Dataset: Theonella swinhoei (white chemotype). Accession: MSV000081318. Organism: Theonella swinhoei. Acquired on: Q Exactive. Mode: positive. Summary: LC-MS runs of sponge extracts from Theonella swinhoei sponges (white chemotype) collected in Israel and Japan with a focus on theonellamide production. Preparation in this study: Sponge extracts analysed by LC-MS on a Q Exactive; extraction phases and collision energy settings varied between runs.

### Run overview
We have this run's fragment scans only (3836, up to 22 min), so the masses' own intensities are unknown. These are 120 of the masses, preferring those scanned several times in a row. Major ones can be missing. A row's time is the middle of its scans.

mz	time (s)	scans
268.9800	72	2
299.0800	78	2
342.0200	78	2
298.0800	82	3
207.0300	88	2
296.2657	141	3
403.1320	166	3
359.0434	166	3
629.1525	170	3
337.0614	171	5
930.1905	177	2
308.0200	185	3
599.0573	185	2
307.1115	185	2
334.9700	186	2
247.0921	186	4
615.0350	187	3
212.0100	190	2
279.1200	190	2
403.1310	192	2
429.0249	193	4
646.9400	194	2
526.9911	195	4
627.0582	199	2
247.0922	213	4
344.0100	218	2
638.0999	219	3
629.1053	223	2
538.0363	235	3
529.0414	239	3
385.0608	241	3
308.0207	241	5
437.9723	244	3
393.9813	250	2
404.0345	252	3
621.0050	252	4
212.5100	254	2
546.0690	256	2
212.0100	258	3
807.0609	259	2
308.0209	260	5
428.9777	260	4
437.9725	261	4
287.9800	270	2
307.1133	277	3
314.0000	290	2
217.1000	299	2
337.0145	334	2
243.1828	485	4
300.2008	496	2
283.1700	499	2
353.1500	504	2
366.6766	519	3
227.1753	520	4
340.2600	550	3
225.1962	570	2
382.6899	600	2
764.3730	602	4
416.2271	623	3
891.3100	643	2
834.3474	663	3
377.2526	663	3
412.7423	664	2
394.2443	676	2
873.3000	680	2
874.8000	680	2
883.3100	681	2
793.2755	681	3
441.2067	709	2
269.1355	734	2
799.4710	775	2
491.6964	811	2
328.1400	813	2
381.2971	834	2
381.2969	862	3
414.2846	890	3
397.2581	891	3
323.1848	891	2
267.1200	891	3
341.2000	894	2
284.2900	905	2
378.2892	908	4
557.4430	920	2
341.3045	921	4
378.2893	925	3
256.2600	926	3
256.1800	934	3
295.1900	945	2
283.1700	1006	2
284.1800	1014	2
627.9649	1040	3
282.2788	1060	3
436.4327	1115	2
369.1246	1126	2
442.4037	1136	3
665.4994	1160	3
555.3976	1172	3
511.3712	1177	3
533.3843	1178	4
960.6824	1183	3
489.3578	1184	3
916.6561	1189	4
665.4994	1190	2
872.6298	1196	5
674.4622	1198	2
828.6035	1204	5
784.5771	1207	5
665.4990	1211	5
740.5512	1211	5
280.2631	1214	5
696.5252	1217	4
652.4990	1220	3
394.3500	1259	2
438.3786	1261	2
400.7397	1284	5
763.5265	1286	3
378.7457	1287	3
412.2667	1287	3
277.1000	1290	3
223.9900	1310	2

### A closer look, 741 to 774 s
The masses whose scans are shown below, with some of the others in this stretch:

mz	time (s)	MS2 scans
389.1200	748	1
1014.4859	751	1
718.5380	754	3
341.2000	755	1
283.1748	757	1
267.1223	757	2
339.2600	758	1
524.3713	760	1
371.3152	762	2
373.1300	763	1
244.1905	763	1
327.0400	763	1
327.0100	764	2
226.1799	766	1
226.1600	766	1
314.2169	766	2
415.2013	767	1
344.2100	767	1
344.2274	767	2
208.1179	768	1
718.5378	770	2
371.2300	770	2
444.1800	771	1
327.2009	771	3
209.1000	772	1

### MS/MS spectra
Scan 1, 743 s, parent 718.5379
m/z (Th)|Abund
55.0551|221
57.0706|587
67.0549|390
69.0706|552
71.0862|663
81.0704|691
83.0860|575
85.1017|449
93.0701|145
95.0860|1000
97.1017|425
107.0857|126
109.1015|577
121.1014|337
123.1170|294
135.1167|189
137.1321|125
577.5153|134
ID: Composition C39H77NO8P+; not identified further. Estimated probability 1.00. Class: Glycerophospholipids.
Peaks: 137.1321 = C10H17+; 135.1167 = C10H15+; 123.1170 = C9H15+; 121.1014 = C9H13+; 109.1015 = C8H13+; 107.0857 = C8H11+; 97.1017 = C7H13+; 95.0860 = C7H11+; 93.0701 = C7H9+; 85.1017 = C6H13+; 83.0860 = C6H11+; 81.0704 = C6H9+; 71.0862 = C5H11+; 69.0706 = C5H9+; 67.0549 = C5H7+; 57.0706 = C4H9+; 55.0551 = C4H7+

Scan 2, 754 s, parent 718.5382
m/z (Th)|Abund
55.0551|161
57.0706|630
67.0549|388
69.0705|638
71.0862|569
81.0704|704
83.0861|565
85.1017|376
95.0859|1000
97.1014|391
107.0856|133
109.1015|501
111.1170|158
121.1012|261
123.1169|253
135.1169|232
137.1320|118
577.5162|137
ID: Composition C39H77NO8P+; not identified further. Estimated probability 1.00. Class: Glycerophospholipids.
Peaks: 137.1320 = C10H17+; 135.1169 = C10H15+; 123.1169 = C9H15+; 121.1012 = C9H13+; 111.1170 = C8H15+; 109.1015 = C8H13+; 107.0856 = C8H11+; 97.1014 = C7H13+; 95.0859 = C7H11+; 85.1017 = C6H13+; 83.0861 = C6H11+; 81.0704 = C6H9+; 71.0862 = C5H11+; 69.0705 = C5H9+; 67.0549 = C5H7+; 57.0706 = C4H9+; 55.0551 = C4H7+

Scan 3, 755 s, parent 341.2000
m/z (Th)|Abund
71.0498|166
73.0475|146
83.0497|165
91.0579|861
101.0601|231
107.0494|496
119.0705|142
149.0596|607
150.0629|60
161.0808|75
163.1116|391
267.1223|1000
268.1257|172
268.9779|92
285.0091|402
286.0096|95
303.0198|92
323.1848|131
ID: Low-mass fragments fit 119.0705 C5H11O3+, 107.0494 C7H7O+, 101.0601 C5H9O2+, 83.0497 C5H7O+, 71.0498 C4H7O+.

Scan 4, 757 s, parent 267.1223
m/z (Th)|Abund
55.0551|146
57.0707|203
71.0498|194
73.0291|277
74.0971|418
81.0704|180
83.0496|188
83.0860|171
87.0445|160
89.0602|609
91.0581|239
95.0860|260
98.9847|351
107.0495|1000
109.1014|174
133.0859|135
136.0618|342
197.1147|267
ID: Best ion formula, uncertain: C14H19O5+. Estimated probability 0.87.
Ranked candidates for C14H18O5 [M+H]+: Methyl 4,6-O-benzylidene-3-deoxy-a-glucopyranoside, COC1OC2COC(c3ccccc3)OC2CC1O (15%); CC1(O)COC2COC(c3ccccc3)OC2C1O (3%); other (82%)
Peaks: 133.0859 = C6H13O3+; 109.1014 = C8H13+; 107.0495 = C7H7O+; 95.0860 = C7H11+; 89.0602 = C4H9O2+; 87.0445 = C4H7O2+; 83.0860 = C6H11+; 83.0496 = C5H7O+; 81.0704 = C6H9+; 73.0291 = C3H5O2+; 71.0498 = C4H7O+; 57.0707 = C4H9+; 55.0551 = C4H7+

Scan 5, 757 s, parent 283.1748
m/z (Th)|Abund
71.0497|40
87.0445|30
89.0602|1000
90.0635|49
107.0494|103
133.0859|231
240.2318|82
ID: [M+H]+ of C12H26O7; probably Hexaethylene glycol, OCCOCCOCCOCCOCCOCCO or a near isomer. Estimated probability 0.89. Class: Organooxygen compounds.
Ranked candidates for C12H26O7 [M+H]+: Hexaethylene glycol, OCCOCCOCCOCCOCCOCCO (46%); other (54%)
Peaks: 133.0859 = C6H13O3+; 107.0494 = C7H7O+; 89.0602 = C4H9O2+

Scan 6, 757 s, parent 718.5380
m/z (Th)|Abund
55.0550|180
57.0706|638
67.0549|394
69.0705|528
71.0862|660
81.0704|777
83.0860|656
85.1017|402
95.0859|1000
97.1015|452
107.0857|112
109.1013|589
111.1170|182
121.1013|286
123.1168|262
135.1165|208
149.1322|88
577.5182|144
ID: Composition C39H77NO8P+; not identified further. Estimated probability 1.00. Class: Glycerophospholipids.
Peaks: 149.1322 = C11H17+; 135.1165 = C10H15+; 123.1168 = C9H15+; 121.1013 = C9H13+; 111.1170 = C8H15+; 109.1013 = C8H13+; 107.0857 = C8H11+; 97.1015 = C7H13+; 95.0859 = C7H11+; 85.1017 = C6H13+; 83.0860 = C6H11+; 81.0704 = C6H9+; 71.0862 = C5H11+; 69.0705 = C5H9+; 67.0549 = C5H7+; 57.0706 = C4H9+; 55.0550 = C4H7+

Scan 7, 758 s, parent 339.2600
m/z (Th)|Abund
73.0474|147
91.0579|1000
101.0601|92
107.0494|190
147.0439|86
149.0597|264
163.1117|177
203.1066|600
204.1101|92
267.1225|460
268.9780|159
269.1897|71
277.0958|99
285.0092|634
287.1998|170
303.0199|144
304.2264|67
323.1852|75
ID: Low-mass fragments fit 107.0494 C7H7O+, 101.0601 C5H9O2+.

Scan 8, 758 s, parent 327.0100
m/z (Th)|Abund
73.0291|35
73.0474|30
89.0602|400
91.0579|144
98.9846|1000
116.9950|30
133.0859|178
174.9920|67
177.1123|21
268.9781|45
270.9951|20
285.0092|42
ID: Low-mass fragments fit 89.0602 C4H9O2+. Commonly read as 89.0602 (polyethylene glycol unit), though other structures fit.

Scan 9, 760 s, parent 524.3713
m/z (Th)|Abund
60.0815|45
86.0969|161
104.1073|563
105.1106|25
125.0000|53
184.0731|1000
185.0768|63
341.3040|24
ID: [M+H]+ of LPC 18:0, C26H54NO7P (rule-based lipid annotation).
Peaks: 184.0731 = C5H15NO4P+; 125.0000 = C2H6O4P+; 104.1073 = C5H14NO+; 86.0969 = C5H12N+; 60.0815 = C3H10N+

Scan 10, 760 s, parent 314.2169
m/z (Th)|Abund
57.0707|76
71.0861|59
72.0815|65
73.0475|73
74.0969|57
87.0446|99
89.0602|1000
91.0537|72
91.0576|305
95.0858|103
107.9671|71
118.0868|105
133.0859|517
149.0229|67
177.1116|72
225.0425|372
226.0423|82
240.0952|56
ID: Ion C13H32NO7+, likely [M+NH4]+ of C13H28O7; structure open. Estimated probability 0.92.
Ranked candidates for C13H28O7 [M+NH4]+: hexaethylene glycol monomethyl ether, COCCOCCOCCOCCOCCOCCO (35%); other (65%)
Peaks: 133.0859 = C6H13O3+; 95.0858 = C7H11+; 91.0537 = C7H7+; 89.0602 = C4H9O2+; 87.0446 = C4H7O2+; 71.0861 = C5H11+; 57.0707 = C4H9+

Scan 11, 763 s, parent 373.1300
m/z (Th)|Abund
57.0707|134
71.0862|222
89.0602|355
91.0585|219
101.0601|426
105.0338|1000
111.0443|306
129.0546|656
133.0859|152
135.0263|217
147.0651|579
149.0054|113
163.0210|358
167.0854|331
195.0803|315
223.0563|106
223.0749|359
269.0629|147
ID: Low-mass fragments fit 133.0859 C6H13O3+, 129.0546 C6H9O3+, 111.0443 C6H7O2+, 101.0601 C5H9O2+, 89.0602 C4H9O2+, 71.0862 C5H11+. Commonly read as 133.0859 (polyethylene glycol unit), 89.0602 (polyethylene glycol unit), though other structures fit.

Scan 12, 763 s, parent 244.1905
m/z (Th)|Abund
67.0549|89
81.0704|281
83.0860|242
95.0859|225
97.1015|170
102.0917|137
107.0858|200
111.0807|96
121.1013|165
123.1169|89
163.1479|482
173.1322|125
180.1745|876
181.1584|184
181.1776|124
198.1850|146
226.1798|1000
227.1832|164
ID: Ion C13H26NO3+, likely [M+H]+ of C13H25NO3; structure open. Estimated probability 0.97. Class: Fatty Acyls.
Ranked candidates for C13H25NO3 [M+H]+: 13-amino-13-oxotridecanoic acid, NC(=O)CCCCCCCCCCCC(=O)O (in silico) (21%); other (79%)
Peaks: 198.1850 = C12H24NO+; 181.1584 = C12H21O+; 180.1745 = C12H22N+; 173.1322 = C13H17+; 163.1479 = C12H19+; 123.1169 = C9H15+; 121.1013 = C9H13+; 111.0807 = C7H11O+; 107.0858 = C8H11+; 102.0917 = C5H12NO+; 97.1015 = C7H13+; 95.0859 = C7H11+; 83.0860 = C6H11+; 81.0704 = C6H9+; 67.0549 = C5H7+

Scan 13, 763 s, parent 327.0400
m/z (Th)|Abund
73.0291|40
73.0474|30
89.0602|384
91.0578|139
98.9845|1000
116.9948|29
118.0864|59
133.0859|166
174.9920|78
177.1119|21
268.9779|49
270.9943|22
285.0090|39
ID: Low-mass fragments fit 118.0864 C5H12NO2+, 89.0602 C4H9O2+. Commonly read as 89.0602 (polyethylene glycol unit), though other structures fit.

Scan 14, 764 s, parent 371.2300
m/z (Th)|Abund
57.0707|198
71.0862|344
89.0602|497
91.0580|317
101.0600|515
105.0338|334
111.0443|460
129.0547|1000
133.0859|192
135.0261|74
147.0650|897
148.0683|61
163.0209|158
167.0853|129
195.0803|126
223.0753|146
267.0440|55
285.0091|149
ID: Low-mass fragments fit 133.0859 C6H13O3+, 129.0547 C6H9O3+, 111.0443 C6H7O2+, 101.0600 C5H9O2+, 89.0602 C4H9O2+, 71.0862 C5H11+. Commonly read as 133.0859 (polyethylene glycol unit), 89.0602 (polyethylene glycol unit), though other structures fit.

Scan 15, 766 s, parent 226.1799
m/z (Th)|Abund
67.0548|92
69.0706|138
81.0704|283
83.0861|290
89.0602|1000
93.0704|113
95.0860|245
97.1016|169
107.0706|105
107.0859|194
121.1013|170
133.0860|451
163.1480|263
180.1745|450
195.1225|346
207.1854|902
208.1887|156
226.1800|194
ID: Elutes with scan 12, and together they fit one molecule, C13H25NO3, as [M+H]+ there and [M+H-H2O]+ here. That would make the ion C13H24NO2+.
Peaks: 226.1800 = C13H24NO2+ (precursor); 180.1745 = C12H22N+; 163.1480 = C12H19+; 121.1013 = C9H13+; 107.0859 = C8H11+; 97.1016 = C7H13+; 95.0860 = C7H11+; 93.0704 = C7H9+; 83.0861 = C6H11+; 81.0704 = C6H9+; 69.0706 = C5H9+; 67.0548 = C5H7+

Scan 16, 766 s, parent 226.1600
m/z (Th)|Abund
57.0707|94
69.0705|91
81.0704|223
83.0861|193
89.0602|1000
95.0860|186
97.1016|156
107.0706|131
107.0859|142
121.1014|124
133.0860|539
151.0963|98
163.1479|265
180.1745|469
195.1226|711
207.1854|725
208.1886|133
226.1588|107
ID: Low-mass fragments fit 121.1014 C9H13+, 107.0859 C8H11+, 95.0860 C7H11+, 81.0704 C6H9+, 69.0705 C5H9+.

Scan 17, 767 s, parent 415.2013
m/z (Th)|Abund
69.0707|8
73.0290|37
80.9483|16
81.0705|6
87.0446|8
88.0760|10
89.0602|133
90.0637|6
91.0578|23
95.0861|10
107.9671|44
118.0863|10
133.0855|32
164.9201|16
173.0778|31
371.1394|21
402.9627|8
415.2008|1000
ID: Low-mass fragments fit 118.0863 C5H12NO2+, 95.0861 C7H11+, 89.0602 C4H9O2+, 88.0760 C4H10NO+, 87.0446 C4H7O2+, 73.0290 C3H5O2+. Commonly read as 89.0602 (polyethylene glycol unit), though other structures fit.

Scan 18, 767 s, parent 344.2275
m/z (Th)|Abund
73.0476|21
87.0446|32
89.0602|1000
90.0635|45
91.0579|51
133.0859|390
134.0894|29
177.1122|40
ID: heptaethylene glycol, OCCOCCOCCOCCOCCOCCOCCO or a close isomer (C14H30O8, [M+NH4]+). Estimated probability 0.95. Class: Organooxygen compounds.
Ranked candidates for C14H30O8 [M+NH4]+: heptaethylene glycol, OCCOCCOCCOCCOCCOCCOCCO (47%); other (53%)
Peaks: 133.0859 = C6H13O3+; 89.0602 = C4H9O2+

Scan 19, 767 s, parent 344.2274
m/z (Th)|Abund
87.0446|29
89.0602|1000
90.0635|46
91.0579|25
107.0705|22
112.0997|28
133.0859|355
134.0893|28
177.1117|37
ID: heptaethylene glycol, OCCOCCOCCOCCOCCOCCOCCO or a close isomer (C14H30O8, [M+NH4]+). Estimated probability 0.96. Class: Organooxygen compounds.
Ranked candidates for C14H30O8 [M+NH4]+: heptaethylene glycol, OCCOCCOCCOCCOCCOCCOCCO (47%); other (53%)
Peaks: 133.0859 = C6H13O3+; 89.0602 = C4H9O2+

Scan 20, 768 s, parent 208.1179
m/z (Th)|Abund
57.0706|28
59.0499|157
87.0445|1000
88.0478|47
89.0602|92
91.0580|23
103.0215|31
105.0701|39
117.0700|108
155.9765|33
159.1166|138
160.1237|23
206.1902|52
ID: Ion C8H18NO5+, likely [M+NH4]+ of C8H14O5; structure open. Estimated probability 0.93.
Peaks: 89.0602 = C4H9O2+; 87.0445 = C4H7O2+; 59.0499 = C3H7O+

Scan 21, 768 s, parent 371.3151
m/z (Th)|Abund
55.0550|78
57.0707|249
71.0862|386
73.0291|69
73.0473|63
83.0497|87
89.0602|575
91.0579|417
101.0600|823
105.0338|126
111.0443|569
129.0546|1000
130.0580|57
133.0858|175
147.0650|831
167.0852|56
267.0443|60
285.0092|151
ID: [M+H]+ of C22H42O4; probably Di(2-ethylhexyl) adipate, CCCCC(CC)COC(=O)CCCCC(=O)OCC(CC)CCCC or a near isomer. Estimated probability 0.83. Class: Fatty Acyls.
Ranked candidates for C22H42O4 [M+H]+: Di(2-ethylhexyl) adipate, CCCCC(CC)COC(=O)CCCCC(=O)OCC(CC)CCCC (41%); other (59%)
Peaks: 147.0650 = C6H11O4+; 129.0546 = C6H9O3+; 111.0443 = C6H7O2+; 105.0338 = C7H5O+; 101.0600 = C5H9O2+; 83.0497 = C5H7O+; 73.0291 = C3H5O2+; 71.0862 = C5H11+; 57.0707 = C4H9+; 55.0550 = C4H7+

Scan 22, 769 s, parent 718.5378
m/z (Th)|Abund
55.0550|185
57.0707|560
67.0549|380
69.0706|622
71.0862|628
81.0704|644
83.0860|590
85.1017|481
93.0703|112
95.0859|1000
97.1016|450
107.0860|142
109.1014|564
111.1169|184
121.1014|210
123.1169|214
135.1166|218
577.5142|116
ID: Composition C39H77NO8P+; not identified further. Estimated probability 1.00. Class: Glycerophospholipids.
Peaks: 135.1166 = C10H15+; 123.1169 = C9H15+; 121.1014 = C9H13+; 111.1169 = C8H15+; 109.1014 = C8H13+; 107.0860 = C8H11+; 97.1016 = C7H13+; 95.0859 = C7H11+; 93.0703 = C7H9+; 85.1017 = C6H13+; 83.0860 = C6H11+; 81.0704 = C6H9+; 71.0862 = C5H11+; 69.0706 = C5H9+; 67.0549 = C5H7+; 57.0707 = C4H9+; 55.0550 = C4H7+

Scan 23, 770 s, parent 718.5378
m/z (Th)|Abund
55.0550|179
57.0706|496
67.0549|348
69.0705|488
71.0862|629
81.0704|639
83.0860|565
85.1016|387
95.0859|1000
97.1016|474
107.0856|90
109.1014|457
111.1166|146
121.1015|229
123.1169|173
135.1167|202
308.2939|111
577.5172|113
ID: Composition C39H77NO8P+; not identified further. Estimated probability 1.00. Class: Glycerophospholipids.
Peaks: 135.1167 = C10H15+; 123.1169 = C9H15+; 121.1015 = C9H13+; 111.1166 = C8H15+; 109.1014 = C8H13+; 107.0856 = C8H11+; 97.1016 = C7H13+; 95.0859 = C7H11+; 85.1016 = C6H13+; 83.0860 = C6H11+; 81.0704 = C6H9+; 71.0862 = C5H11+; 69.0705 = C5H9+; 67.0549 = C5H7+; 57.0706 = C4H9+; 55.0550 = C4H7+

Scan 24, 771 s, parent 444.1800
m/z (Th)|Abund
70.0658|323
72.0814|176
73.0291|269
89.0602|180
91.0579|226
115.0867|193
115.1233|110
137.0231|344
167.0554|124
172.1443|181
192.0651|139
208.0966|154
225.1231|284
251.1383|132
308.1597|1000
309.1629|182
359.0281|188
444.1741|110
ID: Low-mass fragments fit 115.1233 C6H15N2+, 115.0867 C5H11N2O+, 89.0602 C4H9O2+, 73.0291 C3H5O2+, 72.0814 C4H10N+, 70.0658 C4H8N+. Commonly read as 89.0602 (polyethylene glycol unit), 70.0658 (proline immonium), though other structures fit.

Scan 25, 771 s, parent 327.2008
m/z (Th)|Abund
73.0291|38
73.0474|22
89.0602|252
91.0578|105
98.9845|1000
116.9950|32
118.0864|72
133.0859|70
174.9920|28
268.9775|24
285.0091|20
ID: Composition C14H31O8+; not identified further. Another ion of the same compound would help confirm this. Some main peaks are unassigned, so the spectrum may be mixed.

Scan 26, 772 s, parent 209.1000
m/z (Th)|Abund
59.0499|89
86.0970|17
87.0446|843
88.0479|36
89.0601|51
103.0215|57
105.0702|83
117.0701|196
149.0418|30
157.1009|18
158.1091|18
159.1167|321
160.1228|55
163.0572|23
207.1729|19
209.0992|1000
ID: Best ion formula, uncertain: C12H17OS+. The call may need more than this one scan.

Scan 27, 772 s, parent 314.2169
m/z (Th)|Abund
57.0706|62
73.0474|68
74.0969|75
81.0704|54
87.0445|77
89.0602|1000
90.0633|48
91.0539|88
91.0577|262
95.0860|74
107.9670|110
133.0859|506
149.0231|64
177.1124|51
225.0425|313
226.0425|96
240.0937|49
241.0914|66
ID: Ion C13H32NO7+, likely [M+NH4]+ of C13H28O7; structure open. Estimated probability 0.92.
Ranked candidates for C13H28O7 [M+NH4]+: hexaethylene glycol monomethyl ether, COCCOCCOCCOCCOCCOCCO (35%); other (65%)
Peaks: 133.0859 = C6H13O3+; 95.0860 = C7H11+; 91.0539 = C7H7+; 89.0602 = C4H9O2+; 87.0445 = C4H7O2+; 81.0704 = C6H9+; 57.0706 = C4H9+

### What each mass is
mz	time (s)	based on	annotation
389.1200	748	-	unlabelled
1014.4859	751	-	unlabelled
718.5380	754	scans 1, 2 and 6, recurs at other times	C39H77NO8P+ (perhaps background, or a peak's tail)
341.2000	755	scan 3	unlabelled
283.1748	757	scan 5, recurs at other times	likely Hexaethylene glycol or an isomer, C12H26O7 [M+H]+, usually a lab contaminant (perhaps background, or a peak's tail)
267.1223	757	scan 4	tentatively C14H19O5+
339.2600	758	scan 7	unlabelled
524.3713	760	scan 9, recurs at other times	LPC 18:0, C26H54NO7P [M+H]+ (perhaps background, or a peak's tail)
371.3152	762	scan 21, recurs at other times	likely Di(2-ethylhexyl) adipate or an isomer, C22H42O4 [M+H]+, usually a lab contaminant (perhaps background, or a peak's tail)
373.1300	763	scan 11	unlabelled
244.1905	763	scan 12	probably C13H25NO3 [M+H]+
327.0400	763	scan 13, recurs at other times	unlabelled (perhaps background, or a peak's tail)
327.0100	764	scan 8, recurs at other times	unlabelled (perhaps background, or a peak's tail)
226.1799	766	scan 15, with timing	probably [M+H-H2O]+ of the molecule that gives 244.1905 (C13H25NO3)
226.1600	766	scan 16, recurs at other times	unlabelled (perhaps background, or a peak's tail)
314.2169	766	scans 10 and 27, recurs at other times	probably C13H28O7 [M+NH4]+ (perhaps background, or a peak's tail)
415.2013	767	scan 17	unlabelled
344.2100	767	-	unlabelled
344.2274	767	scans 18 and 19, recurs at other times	heptaethylene glycol or an isomer, C14H30O8 [M+NH4]+, usually a lab contaminant (perhaps background, or a peak's tail)
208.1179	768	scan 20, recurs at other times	probably C8H14O5 [M+NH4]+ (perhaps background, or a peak's tail)
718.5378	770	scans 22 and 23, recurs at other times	C39H77NO8P+ (perhaps background, or a peak's tail)
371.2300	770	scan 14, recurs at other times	unlabelled (perhaps background, or a peak's tail)
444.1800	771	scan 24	unlabelled
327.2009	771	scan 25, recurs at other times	probably C14H31O8+ (the spectrum may be mixed) (perhaps background, or a peak's tail)
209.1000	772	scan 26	tentatively C12H17OS+

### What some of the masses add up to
- At 763 s, 2 masses probably come from one molecule, C13H25NO3: 244.1905 [M+H]+ and 226.1799 [M+H-H2O]+.